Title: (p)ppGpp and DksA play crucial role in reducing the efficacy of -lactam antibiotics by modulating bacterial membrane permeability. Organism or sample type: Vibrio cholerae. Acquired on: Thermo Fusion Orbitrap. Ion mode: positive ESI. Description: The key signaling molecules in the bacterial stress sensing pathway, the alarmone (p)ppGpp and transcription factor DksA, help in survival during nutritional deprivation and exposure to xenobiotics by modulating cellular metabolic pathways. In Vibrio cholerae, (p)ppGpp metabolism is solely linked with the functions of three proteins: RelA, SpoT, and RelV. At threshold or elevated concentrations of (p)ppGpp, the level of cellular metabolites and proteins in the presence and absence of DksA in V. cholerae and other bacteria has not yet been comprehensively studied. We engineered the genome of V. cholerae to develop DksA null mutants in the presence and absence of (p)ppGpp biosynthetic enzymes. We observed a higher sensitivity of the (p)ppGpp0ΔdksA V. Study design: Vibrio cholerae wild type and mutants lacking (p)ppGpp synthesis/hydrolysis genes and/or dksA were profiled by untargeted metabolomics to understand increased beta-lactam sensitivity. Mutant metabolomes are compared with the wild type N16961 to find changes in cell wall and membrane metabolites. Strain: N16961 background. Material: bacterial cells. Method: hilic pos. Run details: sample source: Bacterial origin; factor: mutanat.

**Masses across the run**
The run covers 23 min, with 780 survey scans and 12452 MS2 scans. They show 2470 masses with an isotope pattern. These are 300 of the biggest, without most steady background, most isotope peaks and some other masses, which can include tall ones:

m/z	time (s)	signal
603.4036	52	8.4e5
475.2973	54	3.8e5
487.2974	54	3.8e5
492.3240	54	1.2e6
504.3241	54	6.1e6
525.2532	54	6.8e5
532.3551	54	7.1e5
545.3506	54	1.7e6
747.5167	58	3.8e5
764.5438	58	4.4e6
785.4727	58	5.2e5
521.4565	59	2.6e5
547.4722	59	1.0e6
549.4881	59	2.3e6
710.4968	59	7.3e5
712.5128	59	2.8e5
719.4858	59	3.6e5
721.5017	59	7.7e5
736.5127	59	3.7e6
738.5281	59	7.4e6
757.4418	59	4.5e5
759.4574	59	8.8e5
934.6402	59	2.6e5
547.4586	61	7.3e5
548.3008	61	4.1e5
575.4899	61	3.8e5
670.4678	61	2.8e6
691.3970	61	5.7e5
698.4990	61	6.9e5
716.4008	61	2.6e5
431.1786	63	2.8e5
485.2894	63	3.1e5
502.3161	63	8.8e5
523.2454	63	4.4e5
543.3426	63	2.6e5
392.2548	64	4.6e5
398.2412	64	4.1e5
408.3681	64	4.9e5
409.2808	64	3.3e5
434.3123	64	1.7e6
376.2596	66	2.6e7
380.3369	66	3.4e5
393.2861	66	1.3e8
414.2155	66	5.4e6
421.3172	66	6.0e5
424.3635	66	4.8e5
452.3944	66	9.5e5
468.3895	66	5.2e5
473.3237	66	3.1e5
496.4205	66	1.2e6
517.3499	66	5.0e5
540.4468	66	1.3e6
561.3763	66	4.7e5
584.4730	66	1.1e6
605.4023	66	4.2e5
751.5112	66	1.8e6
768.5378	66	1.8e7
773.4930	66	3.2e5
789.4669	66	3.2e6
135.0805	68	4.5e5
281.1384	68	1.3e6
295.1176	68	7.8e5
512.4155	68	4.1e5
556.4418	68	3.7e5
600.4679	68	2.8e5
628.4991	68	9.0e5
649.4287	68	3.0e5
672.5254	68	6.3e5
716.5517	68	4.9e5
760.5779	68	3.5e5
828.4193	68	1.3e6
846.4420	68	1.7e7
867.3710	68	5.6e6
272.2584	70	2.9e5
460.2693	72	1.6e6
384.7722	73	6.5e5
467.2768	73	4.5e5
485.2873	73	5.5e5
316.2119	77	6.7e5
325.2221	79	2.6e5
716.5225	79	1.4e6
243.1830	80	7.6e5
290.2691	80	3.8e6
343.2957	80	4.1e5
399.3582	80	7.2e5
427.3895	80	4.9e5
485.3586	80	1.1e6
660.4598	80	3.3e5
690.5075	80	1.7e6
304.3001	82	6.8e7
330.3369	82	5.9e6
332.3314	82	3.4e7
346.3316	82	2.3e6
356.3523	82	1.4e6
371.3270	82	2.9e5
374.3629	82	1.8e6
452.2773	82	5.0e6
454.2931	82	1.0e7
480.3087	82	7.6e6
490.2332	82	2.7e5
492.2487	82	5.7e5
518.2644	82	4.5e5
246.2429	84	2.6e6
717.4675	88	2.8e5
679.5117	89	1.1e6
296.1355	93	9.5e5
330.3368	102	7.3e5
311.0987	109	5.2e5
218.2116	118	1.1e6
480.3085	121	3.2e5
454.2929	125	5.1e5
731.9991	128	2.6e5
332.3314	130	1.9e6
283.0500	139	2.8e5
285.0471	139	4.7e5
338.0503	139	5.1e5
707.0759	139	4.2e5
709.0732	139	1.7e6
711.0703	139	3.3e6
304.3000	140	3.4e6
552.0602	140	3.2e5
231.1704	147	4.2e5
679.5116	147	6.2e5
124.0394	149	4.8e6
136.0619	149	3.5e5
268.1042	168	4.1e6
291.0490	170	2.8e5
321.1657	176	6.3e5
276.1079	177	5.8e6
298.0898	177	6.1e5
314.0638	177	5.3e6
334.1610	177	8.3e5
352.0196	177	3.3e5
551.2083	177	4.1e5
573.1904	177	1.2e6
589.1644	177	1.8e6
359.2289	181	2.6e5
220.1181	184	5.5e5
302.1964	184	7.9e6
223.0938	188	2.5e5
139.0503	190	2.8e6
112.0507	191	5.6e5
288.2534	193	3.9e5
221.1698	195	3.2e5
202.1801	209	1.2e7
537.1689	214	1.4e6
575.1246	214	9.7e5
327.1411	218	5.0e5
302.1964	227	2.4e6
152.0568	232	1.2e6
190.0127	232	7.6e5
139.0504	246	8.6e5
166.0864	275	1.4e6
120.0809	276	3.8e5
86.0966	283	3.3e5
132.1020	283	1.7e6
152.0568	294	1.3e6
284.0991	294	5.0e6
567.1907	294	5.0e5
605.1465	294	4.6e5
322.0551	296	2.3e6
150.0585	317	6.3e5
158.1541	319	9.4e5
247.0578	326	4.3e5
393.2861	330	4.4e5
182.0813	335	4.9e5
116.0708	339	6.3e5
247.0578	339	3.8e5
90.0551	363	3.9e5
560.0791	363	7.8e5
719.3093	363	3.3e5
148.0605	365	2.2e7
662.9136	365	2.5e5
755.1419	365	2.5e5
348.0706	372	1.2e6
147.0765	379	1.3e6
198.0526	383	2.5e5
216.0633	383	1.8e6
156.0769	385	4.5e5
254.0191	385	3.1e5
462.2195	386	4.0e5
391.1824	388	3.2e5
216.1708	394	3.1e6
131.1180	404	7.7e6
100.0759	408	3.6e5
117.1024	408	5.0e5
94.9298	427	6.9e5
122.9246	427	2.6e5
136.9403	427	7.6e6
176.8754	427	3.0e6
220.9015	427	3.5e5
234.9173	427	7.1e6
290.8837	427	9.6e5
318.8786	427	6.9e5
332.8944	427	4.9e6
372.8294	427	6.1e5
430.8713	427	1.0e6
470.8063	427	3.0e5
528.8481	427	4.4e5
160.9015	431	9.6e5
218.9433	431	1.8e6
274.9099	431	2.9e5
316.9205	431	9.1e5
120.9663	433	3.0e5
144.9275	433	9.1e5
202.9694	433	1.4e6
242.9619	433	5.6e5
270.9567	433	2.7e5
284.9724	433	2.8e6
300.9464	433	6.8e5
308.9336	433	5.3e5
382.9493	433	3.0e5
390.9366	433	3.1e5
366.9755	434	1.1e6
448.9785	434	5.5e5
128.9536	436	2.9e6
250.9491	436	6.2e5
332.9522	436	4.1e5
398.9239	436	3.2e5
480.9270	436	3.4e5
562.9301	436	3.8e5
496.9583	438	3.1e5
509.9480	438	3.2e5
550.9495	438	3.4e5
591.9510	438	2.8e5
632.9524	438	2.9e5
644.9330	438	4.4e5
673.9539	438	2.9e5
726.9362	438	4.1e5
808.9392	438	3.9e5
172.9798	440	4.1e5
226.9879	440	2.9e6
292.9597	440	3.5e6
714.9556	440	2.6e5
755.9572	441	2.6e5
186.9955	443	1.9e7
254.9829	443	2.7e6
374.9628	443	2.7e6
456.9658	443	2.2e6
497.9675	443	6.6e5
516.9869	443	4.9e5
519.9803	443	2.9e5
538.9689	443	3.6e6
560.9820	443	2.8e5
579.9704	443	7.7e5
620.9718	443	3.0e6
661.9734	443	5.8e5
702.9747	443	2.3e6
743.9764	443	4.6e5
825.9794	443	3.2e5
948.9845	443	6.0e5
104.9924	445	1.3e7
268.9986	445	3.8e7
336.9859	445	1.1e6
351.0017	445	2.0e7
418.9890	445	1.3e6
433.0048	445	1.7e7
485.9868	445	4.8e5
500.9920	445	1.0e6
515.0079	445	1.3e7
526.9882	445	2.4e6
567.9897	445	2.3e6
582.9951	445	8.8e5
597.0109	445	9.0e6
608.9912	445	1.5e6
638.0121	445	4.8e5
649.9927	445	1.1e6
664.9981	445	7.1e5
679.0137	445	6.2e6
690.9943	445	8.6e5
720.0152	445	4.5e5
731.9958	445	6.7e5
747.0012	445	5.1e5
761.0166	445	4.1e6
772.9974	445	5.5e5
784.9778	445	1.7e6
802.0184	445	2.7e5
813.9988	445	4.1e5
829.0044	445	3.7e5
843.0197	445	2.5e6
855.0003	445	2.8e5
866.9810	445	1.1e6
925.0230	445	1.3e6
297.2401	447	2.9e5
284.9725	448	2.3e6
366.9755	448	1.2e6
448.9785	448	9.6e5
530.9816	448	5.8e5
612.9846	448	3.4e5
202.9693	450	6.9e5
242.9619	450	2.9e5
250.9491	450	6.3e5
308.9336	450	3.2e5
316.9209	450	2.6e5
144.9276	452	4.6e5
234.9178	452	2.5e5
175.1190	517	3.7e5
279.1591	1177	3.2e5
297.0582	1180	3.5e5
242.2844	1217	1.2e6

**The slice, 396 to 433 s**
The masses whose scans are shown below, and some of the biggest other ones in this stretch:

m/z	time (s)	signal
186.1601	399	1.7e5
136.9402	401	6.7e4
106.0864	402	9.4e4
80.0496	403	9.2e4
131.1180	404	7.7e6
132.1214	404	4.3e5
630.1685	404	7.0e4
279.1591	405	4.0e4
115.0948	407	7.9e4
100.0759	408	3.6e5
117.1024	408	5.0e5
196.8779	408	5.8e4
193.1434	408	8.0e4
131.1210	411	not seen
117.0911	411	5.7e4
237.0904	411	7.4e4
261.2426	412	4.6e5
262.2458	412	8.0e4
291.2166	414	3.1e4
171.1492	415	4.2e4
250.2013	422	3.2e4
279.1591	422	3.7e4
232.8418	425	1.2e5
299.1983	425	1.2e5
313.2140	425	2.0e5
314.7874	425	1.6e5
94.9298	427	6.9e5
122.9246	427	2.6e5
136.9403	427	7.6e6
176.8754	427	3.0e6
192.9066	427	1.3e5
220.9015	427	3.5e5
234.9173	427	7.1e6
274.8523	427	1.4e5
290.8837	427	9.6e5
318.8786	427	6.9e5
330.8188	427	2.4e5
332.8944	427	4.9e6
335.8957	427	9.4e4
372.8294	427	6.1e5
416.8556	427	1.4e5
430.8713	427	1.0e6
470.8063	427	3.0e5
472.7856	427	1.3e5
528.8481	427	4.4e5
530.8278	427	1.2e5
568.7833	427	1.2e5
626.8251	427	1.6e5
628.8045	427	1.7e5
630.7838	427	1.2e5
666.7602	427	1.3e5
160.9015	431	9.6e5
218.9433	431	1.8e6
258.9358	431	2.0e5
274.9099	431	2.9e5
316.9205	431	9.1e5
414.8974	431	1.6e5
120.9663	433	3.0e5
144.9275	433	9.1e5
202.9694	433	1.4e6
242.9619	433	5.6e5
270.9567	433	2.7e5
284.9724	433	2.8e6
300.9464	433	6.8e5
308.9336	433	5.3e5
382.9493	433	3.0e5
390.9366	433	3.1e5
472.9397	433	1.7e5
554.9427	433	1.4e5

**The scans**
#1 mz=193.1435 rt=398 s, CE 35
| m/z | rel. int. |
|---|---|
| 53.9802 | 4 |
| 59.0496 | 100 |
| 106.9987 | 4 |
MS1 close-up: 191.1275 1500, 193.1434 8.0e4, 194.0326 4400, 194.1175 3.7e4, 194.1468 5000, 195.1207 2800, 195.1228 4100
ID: Ion C9H21O4+, likely [M+H]+ of C9H20O4; structure open. (p = 0.72).
Fragment ions: 59.0496: C3H7O+ loss of C6H14O3

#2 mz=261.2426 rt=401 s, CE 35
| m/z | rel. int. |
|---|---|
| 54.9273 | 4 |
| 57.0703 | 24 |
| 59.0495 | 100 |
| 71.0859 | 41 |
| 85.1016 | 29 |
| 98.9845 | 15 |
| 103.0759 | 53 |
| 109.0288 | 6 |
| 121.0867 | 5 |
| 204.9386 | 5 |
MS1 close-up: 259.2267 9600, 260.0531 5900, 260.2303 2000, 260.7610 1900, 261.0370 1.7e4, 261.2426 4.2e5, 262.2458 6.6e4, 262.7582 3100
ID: [M+H]+ of C15H32O3; a weak lead is 1-[2-(2-methoxyethoxy)ethoxy]decane, CCCCCCCCCCOCCOCCOC or something close to it. (p = 0.62). Class: Organooxygen compounds.
Fragment ions: 57.0703: C4H9+; 59.0495: C3H7O+; 71.0859: C5H11+ loss of C10H22O3; 85.1016: C6H13+ loss of C9H20O3; 103.0759: C5H11O2+ loss of C10H22O; 121.0867: C5H13O3+ loss of C10H20

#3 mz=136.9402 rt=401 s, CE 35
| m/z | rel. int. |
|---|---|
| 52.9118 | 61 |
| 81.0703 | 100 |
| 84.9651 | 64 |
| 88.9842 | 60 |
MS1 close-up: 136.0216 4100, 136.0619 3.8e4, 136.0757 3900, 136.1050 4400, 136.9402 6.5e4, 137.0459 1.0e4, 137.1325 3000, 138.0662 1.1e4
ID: Reads as inorganic or metal-containing ion. (p = 0.65)

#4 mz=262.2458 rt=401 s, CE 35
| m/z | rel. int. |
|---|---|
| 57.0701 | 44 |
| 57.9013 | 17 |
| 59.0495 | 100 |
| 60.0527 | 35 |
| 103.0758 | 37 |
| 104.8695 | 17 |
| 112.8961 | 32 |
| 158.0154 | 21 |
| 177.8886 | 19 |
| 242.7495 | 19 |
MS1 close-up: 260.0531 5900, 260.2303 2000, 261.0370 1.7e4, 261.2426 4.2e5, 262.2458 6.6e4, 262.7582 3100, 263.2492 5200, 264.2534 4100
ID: [M+H]+ of C15H32O3; a weak lead is 1-[2-(2-methoxyethoxy)ethoxy]decane, CCCCCCCCCCOCCOCCOC or something close to it. (p = 0.56) Class: Organooxygen compounds. What was isolated is the M+1 isotope of that ion.

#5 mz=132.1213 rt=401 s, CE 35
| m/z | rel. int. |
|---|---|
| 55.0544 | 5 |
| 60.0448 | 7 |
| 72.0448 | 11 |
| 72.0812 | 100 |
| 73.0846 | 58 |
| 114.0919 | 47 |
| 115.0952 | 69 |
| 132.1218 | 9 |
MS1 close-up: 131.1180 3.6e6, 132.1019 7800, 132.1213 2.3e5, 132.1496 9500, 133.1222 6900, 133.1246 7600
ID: N-acetylputrescine, CC(=O)NCCCCN; C6H14N2O, [M+H]+. No standard was run. What was isolated is the M+1 isotope of that ion. (p = 0.93)

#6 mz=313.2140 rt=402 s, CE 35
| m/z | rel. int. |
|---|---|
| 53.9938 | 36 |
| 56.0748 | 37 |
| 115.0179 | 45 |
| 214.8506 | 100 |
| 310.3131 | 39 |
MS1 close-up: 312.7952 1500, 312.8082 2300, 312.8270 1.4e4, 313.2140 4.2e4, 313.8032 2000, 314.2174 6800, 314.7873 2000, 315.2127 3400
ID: Composition C16H34KO3+; not identified further. This ion alone may not settle the call. Much of the strong signal is not assigned to this ion.

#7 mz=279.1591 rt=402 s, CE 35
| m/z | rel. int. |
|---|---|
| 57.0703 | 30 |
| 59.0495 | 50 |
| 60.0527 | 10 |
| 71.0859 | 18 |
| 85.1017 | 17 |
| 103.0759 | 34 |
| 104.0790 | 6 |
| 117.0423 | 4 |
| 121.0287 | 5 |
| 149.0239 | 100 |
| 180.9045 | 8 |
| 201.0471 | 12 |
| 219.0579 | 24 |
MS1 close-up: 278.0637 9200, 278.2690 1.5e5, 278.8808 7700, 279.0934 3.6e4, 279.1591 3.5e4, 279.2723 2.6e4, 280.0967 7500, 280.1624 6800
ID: Ion C16H23O4+, likely [M+H]+ of C16H22O4; structure open. (p = 0.80) Class: Benzene and substituted derivatives. The spectrum may be mixed.
Possible structures for C16H22O4 [M+H]+ (probability): Octyl hydrogen phthalate, CCCCCCCCOC(=O)c1ccccc1C(=O)O (0.21); Dibutyl phthalate, CCCCOC(=O)c1ccccc1C(=O)OCCCC (0.08); Diisobutyl phthalate, CC(C)COC(=O)c1ccccc1C(=O)OCC(C)C (0.07); not listed (0.64)
Fragment ions: 57.0703: C4H9+; 59.0495: C3H7O+; 71.0859: C5H11+; 85.1017: C6H13+ loss of C10H10O4; 103.0759: C5H11O2+ loss of C11H12O2; 121.0287: C7H5O2+ loss of C9H18O2; 149.0239: C8H5O3+ loss of C8H18O

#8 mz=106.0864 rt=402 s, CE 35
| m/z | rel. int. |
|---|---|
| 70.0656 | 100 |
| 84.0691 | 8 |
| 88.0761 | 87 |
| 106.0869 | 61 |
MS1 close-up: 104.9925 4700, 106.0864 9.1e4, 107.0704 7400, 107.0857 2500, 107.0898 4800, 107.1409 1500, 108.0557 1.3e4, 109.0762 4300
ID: Ion C4H12NO2+, likely [M+H]+ of C4H11NO2; structure open. (p = 0.90).
Possible structures for C4H11NO2 [M+H]+ (probability): Diethanolamine, OCCNCCO (0.16); 3-aminobutane-1,3-diol, CC(N)(O)CCO (0.07); 1-aminobutane-1,3-diol, CC(O)CC(N)O (0.07); Threoninol, CC(O)C(N)CO (0.05); 1-(methylamino)propane-2,2-diol, CNCC(C)(O)O (0.05); not listed (0.60)
Fragment ions: 70.0656: C4H8N+ loss of 2 H2O; 88.0761: C4H10NO+ loss of H2O; 106.0869: precursor

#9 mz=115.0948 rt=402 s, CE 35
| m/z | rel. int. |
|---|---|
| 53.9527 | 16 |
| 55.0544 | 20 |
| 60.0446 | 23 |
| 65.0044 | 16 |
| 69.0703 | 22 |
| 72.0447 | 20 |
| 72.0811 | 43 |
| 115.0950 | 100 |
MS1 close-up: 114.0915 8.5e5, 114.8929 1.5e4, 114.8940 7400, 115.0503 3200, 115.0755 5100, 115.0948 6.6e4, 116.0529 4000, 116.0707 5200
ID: Ion C6H12NO+, likely [M+H]+ of C6H11NO; structure open. What was isolated is the M+1 isotope of that ion. (p = 0.75)

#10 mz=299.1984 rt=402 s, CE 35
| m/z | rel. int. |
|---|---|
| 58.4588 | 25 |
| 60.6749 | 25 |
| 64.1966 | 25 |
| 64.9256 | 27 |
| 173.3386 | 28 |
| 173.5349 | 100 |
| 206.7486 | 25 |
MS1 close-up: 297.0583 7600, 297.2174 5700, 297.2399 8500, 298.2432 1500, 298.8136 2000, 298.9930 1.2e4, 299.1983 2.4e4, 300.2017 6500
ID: Composition C15H32KO3+; not identified further. This ion alone may not settle the call. Much of the strong signal is not assigned to this ion.

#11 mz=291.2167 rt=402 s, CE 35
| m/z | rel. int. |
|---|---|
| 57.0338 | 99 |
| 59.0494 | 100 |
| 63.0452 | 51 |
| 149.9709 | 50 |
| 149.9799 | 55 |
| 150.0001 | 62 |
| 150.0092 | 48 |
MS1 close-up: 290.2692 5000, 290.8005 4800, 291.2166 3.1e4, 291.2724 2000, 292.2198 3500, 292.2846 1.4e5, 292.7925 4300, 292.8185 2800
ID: Composition C15H31O5+; not identified further. This scan alone may not settle the call. (p = 0.91).
Fragment ions: 57.0338: C3H5O+; 59.0494: C3H7O+; 63.0452: C2H7O2+

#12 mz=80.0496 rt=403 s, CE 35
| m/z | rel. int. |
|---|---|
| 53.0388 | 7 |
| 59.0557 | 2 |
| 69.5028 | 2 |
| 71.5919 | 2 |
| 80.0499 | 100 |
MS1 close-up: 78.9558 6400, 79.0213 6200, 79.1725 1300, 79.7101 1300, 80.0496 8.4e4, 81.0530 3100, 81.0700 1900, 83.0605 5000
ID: Composition C5H6N+; not identified further. This scan alone may not settle the call. (p = 0.98).
Fragment ions: 53.0388: C4H5+ loss of HCN; 80.0499: precursor

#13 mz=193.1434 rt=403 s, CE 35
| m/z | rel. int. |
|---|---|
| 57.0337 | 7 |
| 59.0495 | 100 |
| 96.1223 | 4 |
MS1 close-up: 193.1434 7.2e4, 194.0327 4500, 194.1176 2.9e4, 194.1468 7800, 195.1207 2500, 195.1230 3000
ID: Ion C9H21O4+, likely [M+H]+ of C9H20O4; structure open. (p = 0.72).
Fragment ions: 57.0337: C3H5O+; 59.0495: C3H7O+ loss of C6H14O3

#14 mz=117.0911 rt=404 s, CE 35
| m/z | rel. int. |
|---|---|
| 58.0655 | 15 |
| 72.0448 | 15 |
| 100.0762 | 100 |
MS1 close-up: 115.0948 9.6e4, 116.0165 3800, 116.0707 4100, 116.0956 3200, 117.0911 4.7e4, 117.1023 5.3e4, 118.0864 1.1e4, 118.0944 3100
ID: Ion C6H13O2+, likely [M+H]+ of C6H12O2; structure open. Much of the strong signal is not assigned to this ion. The spectrum may be mixed.

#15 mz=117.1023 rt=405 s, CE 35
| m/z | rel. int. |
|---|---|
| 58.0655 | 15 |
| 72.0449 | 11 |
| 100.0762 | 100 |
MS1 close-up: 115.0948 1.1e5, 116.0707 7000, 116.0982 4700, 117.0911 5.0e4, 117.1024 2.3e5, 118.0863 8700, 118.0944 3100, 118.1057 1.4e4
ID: Ion C5H13N2O+, likely [M+H]+ of C5H12N2O; structure open. (p = 0.98). Class: Carboxylic acids and derivatives.
Possible structures for C5H12N2O [M+H]+ (probability): N-monoacetylalkane-alpha,omega-diamine, CC(=O)NCCCN (0.36); N-(3-aminopropyl)-N-methylformamide, CN(C=O)CCCN (0.07); not listed (0.57)
Fragment ions: 58.0655: C3H8N+ loss of C2H5NO; 72.0449: C3H6NO+ loss of C2H7N; 100.0762: C5H10NO+ loss of NH3

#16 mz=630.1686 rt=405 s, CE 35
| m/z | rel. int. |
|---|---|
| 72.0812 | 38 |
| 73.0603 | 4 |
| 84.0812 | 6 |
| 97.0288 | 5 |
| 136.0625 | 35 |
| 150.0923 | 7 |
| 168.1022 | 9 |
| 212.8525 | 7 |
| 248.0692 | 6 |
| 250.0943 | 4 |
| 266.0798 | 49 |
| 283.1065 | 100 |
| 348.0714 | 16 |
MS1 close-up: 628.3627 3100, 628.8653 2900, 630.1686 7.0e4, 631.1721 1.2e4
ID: Ion C19H34N7O13P2+, likely [M+H]+ of C19H33N7O13P2; structure open. (p = 0.91). Class: Purine nucleotides.
Possible structures for C19H33N7O13P2 [M+H]+ (probability): NCCCCNC1OC(COP(=O)(O)OP(=O)(O)OCC2OC(n3cnc4c(N)ncnc43)C(O)C2O)C(O)C1O (in silico) (0.14); NCCCCNCC(=O)C(O)C(O)COP(=O)(O)OP(=O)(O)OCC1OC(n2cnc3c(N)ncnc32)C(O)C1O (in silico) (0.03); not listed (0.83)
Fragment ions: 72.0812: C4H10N+; 84.0812: C5H10N+; 97.0288: C5H5O2+; 136.0625: C5H6N5+; 150.0923: C9H12NO+

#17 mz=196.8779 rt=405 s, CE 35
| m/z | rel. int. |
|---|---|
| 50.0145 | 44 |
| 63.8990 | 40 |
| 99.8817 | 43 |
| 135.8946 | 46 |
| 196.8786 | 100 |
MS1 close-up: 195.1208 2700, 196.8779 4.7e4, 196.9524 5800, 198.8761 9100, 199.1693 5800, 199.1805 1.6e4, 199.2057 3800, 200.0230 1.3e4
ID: Reads as inorganic or metal-containing ion. (p = 0.65)

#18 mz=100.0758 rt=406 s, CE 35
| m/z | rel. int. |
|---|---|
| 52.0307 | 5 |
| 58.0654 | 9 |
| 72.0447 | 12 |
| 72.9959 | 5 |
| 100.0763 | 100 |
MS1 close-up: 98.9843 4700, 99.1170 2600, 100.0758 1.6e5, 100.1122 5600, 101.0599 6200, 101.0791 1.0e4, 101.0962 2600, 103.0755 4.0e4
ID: Comes out with scan 15, and the two masses fit one molecule, C5H12N2O, as [M+H]+ there and [M+H-NH3]+ here. That would make the ion C5H10NO+.
Fragment ions: 58.0654: C3H8N+ loss of C2H2O; 72.0447: C3H6NO+ loss of C2H4; 100.0763: precursor

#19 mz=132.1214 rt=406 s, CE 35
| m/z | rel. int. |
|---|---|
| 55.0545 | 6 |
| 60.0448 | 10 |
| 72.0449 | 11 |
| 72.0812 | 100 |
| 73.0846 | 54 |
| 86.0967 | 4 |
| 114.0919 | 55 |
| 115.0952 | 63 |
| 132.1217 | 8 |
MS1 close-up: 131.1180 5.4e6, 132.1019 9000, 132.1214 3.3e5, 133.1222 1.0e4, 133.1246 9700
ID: N-acetylputrescine, CC(=O)NCCCCN; C6H14N2O, [M+H]+. No standard was run. (p = 0.93) Class: Carboximidic acids and derivatives. What was isolated is the M+1 isotope of that ion.

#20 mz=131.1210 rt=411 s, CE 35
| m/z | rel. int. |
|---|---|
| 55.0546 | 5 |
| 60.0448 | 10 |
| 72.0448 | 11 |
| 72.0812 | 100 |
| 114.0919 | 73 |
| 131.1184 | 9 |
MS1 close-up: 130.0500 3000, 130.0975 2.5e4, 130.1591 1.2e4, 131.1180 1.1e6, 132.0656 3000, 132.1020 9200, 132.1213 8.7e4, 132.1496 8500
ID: Ion C6H15N2O+, likely [M+H]+ of C6H14N2O; structure open. (p = 0.92). Class: Carboximidic acids and derivatives.
Possible structures for C6H14N2O [M+H]+ (probability): N-(1-amino-2-methylpropyl)acetamide, CC(=O)NC(N)C(C)C (0.08); 1-(4-aminobutylamino)ethenol, C=C(O)NCCCCN (0.06); N-(1-aminobutan-2-yl)acetamide, CCC(CN)NC(C)=O (0.05); N-(2-aminobutyl)acetamide, CCC(N)CNC(C)=O (0.04); not listed (0.77)
Fragment ions: 55.0546: C4H7+ loss of C2H8N2O; 60.0448: C2H6NO+ loss of C4H9N; 72.0448: C3H6NO+ loss of C3H9N; 72.0812: C4H10N+ loss of C2H5NO; 114.0919: C6H12NO+ loss of NH3; 131.1184: precursor

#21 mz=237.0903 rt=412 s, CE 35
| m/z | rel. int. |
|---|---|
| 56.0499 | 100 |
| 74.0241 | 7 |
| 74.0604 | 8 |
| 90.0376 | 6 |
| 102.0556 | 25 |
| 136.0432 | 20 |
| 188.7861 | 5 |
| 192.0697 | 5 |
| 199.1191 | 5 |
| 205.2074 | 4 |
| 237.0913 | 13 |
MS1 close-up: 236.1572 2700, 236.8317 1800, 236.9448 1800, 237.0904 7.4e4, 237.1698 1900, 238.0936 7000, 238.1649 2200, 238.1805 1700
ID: Ion C8H17N2O4S+, likely [M+H]+ of C8H16N2O4S; structure open. (p = 0.95).
Possible structures for C8H16N2O4S [M+H]+ (probability): homolanthionine, NC(CCSCCC(N)C(=O)O)C(=O)O (0.46); not listed (0.54)
Fragment ions: 56.0499: C3H6N+ loss of C5H11NO4S; 74.0241: C2H4NO2+ loss of C6H13NO2S; 74.0604: C3H8NO+ loss of C5H9NO3S; 90.0376: C3H8NS+ loss of C5H9NO4; 102.0556: C4H8NO2+ loss of C4H9NO2S; 136.0432: C4H10NO2S+ loss of C4H7NO2; 192.0697: C7H14NO3S+ loss of CH3NO; 237.0913: precursor

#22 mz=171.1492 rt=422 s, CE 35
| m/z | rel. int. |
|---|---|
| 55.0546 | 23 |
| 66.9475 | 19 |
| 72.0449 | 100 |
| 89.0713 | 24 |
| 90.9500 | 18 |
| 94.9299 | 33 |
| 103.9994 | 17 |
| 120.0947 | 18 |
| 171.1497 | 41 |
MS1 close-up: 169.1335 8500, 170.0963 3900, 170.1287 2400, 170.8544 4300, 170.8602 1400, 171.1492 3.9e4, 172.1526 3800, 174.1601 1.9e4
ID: Ion C9H19N2O+, likely [M+H]+ of C9H18N2O; structure open. (p = 0.95).
Possible structures for C9H18N2O [M+H]+ (probability): 3-Cyclohexyl-1,1-dimethylurea, CN(C)C(=O)NC1CCCCC1 (0.22); N,N,4,4,6-pentamethyl-5,6-dihydro-1,3-oxazin-2-amine, CC1CC(C)(C)N=C(N(C)C)O1 (0.04); not listed (0.74)
Fragment ions: 55.0546: C4H7+ loss of C5H12N2O; 72.0449: C3H6NO+ loss of C6H13N; 89.0713: C3H9N2O+ loss of C6H10; 120.0947: C9H12+•; 171.1497: precursor

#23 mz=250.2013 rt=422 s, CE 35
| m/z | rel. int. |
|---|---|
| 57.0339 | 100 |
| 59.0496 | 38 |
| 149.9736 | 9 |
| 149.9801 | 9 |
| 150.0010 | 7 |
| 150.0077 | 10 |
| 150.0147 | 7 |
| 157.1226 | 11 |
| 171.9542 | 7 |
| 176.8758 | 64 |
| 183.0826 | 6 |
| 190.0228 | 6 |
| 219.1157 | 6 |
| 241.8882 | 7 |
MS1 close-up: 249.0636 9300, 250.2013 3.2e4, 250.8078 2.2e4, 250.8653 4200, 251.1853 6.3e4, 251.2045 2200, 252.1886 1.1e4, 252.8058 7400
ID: Composition C12H28NO4+; not identified further. This ion alone may not settle the call. (p = 0.93).
Fragment ions: 57.0339: C3H5O+; 59.0496: C3H7O+ loss of C9H21NO3; 157.1226: C9H17O2+

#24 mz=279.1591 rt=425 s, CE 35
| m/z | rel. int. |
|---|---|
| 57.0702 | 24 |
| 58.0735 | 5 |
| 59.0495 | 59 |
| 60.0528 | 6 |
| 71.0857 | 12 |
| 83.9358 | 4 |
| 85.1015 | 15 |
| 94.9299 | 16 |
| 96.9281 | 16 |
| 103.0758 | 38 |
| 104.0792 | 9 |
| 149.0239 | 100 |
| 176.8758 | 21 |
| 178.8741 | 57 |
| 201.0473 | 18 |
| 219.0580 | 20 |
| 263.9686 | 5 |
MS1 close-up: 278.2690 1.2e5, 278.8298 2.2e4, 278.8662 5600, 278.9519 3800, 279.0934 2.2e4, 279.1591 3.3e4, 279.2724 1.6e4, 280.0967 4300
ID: Composition C16H23O4+; not identified further. (p = 0.94).
Possible structures for C16H22O4 [M+H]+ (probability): Dibutyl phthalate, CCCCOC(=O)c1ccccc1C(=O)OCCCC (0.15); Octyl hydrogen phthalate, CCCCCCCCOC(=O)c1ccccc1C(=O)O (0.05); Diisobutyl phthalate, CC(C)COC(=O)c1ccccc1C(=O)OCC(C)C (0.04); not listed (0.76)
Fragment ions: 57.0702: C4H9+; 59.0495: C3H7O+; 71.0857: C5H11+; 85.1015: C6H13+ loss of C10H10O4; 103.0758: C5H11O2+ loss of C11H12O2; 149.0239: C8H5O3+ loss of C8H18O

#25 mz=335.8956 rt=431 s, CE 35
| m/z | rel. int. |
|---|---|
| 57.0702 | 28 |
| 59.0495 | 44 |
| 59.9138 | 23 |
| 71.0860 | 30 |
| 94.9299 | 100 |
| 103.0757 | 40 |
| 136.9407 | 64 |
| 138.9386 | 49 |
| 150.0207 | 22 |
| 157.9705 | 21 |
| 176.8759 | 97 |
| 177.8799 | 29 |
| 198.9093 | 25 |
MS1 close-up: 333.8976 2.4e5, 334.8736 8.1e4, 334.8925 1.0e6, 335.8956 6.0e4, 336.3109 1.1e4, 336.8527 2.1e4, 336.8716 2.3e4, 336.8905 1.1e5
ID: Reads as inorganic or metal-containing ion. (p = 0.65)

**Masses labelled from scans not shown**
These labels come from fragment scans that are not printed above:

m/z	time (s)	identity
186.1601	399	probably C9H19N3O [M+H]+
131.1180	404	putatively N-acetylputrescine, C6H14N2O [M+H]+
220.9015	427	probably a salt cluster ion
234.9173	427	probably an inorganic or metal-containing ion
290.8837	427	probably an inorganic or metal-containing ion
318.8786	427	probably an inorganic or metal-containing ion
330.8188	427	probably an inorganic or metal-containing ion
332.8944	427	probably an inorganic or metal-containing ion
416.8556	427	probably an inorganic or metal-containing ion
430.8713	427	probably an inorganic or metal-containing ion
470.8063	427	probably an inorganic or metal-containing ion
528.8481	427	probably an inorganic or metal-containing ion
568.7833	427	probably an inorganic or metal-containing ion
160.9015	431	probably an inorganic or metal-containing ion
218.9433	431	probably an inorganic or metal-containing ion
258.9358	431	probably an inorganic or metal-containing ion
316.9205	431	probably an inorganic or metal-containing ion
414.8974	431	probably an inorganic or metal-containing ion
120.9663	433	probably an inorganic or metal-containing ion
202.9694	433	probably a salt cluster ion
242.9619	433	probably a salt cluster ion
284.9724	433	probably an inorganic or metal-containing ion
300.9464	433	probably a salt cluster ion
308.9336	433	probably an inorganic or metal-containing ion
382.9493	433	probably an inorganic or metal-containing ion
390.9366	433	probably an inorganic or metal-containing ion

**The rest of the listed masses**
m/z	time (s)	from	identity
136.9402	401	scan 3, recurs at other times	probably an inorganic or metal-containing ion (perhaps background, or a peak's tail)
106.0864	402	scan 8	probably C4H11NO2 [M+H]+
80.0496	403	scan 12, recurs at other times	probably C5H6N+ (perhaps background, or a peak's tail)
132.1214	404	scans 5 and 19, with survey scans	probably an isotope peak of 131.1180
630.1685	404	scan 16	probably C19H33N7O13P2 [M+H]+
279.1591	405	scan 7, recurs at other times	probably C16H22O4 [M+H]+ (the spectrum may be mixed) (perhaps background, or a peak's tail)
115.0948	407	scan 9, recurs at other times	perhaps an isotope peak of C6H12NO+ (perhaps background, or a peak's tail)
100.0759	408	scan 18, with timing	probably [M+H-NH3]+ of the molecule that gives 117.1024 (C5H12N2O)
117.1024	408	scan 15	probably C5H12N2O [M+H]+
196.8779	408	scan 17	probably an inorganic or metal-containing ion
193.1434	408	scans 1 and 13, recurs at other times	probably C9H20O4 [M+H]+ (perhaps background, or a peak's tail)
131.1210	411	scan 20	probably C6H14N2O [M+H]+ (not in the survey scan, so doubtful)
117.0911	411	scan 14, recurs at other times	probably C6H12O2 [M+H]+ (the spectrum may be mixed) (perhaps background, or a peak's tail)
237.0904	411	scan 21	probably C8H16N2O4S [M+H]+
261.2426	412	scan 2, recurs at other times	tentatively 1-[2-(2-methoxyethoxy)ethoxy]decane or an isomer, C15H32O3 [M+H]+, usually a lab contaminant (perhaps background, or a peak's tail)
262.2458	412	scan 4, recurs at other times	perhaps an isotope peak of C15H33O3+ (perhaps background, or a peak's tail)
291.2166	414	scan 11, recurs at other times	probably C15H31O5+ (perhaps background, or a peak's tail)
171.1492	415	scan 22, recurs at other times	probably C9H18N2O [M+H]+ (perhaps background, or a peak's tail)
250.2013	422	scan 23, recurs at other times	probably C12H28NO4+ (perhaps background, or a peak's tail)
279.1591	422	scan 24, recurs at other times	C16H23O4+ (perhaps background, or a peak's tail)
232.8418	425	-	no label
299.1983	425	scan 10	probably C15H32KO3+ (the spectrum may be mixed)
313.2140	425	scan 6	probably C16H34KO3+ (the spectrum may be mixed)
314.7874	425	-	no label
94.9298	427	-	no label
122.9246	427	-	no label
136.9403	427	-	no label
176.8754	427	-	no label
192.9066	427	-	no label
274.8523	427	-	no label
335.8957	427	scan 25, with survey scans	probably an isotope peak of 332.8944
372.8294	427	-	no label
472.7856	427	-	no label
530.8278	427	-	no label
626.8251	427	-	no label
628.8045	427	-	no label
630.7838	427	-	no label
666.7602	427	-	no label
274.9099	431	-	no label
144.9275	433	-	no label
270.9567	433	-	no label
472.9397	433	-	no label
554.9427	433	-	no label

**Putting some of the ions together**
- At 408 s, 2 masses probably come from one molecule, C5H12N2O: 117.1024 [M+H]+ and 100.0759 [M+H-NH3]+.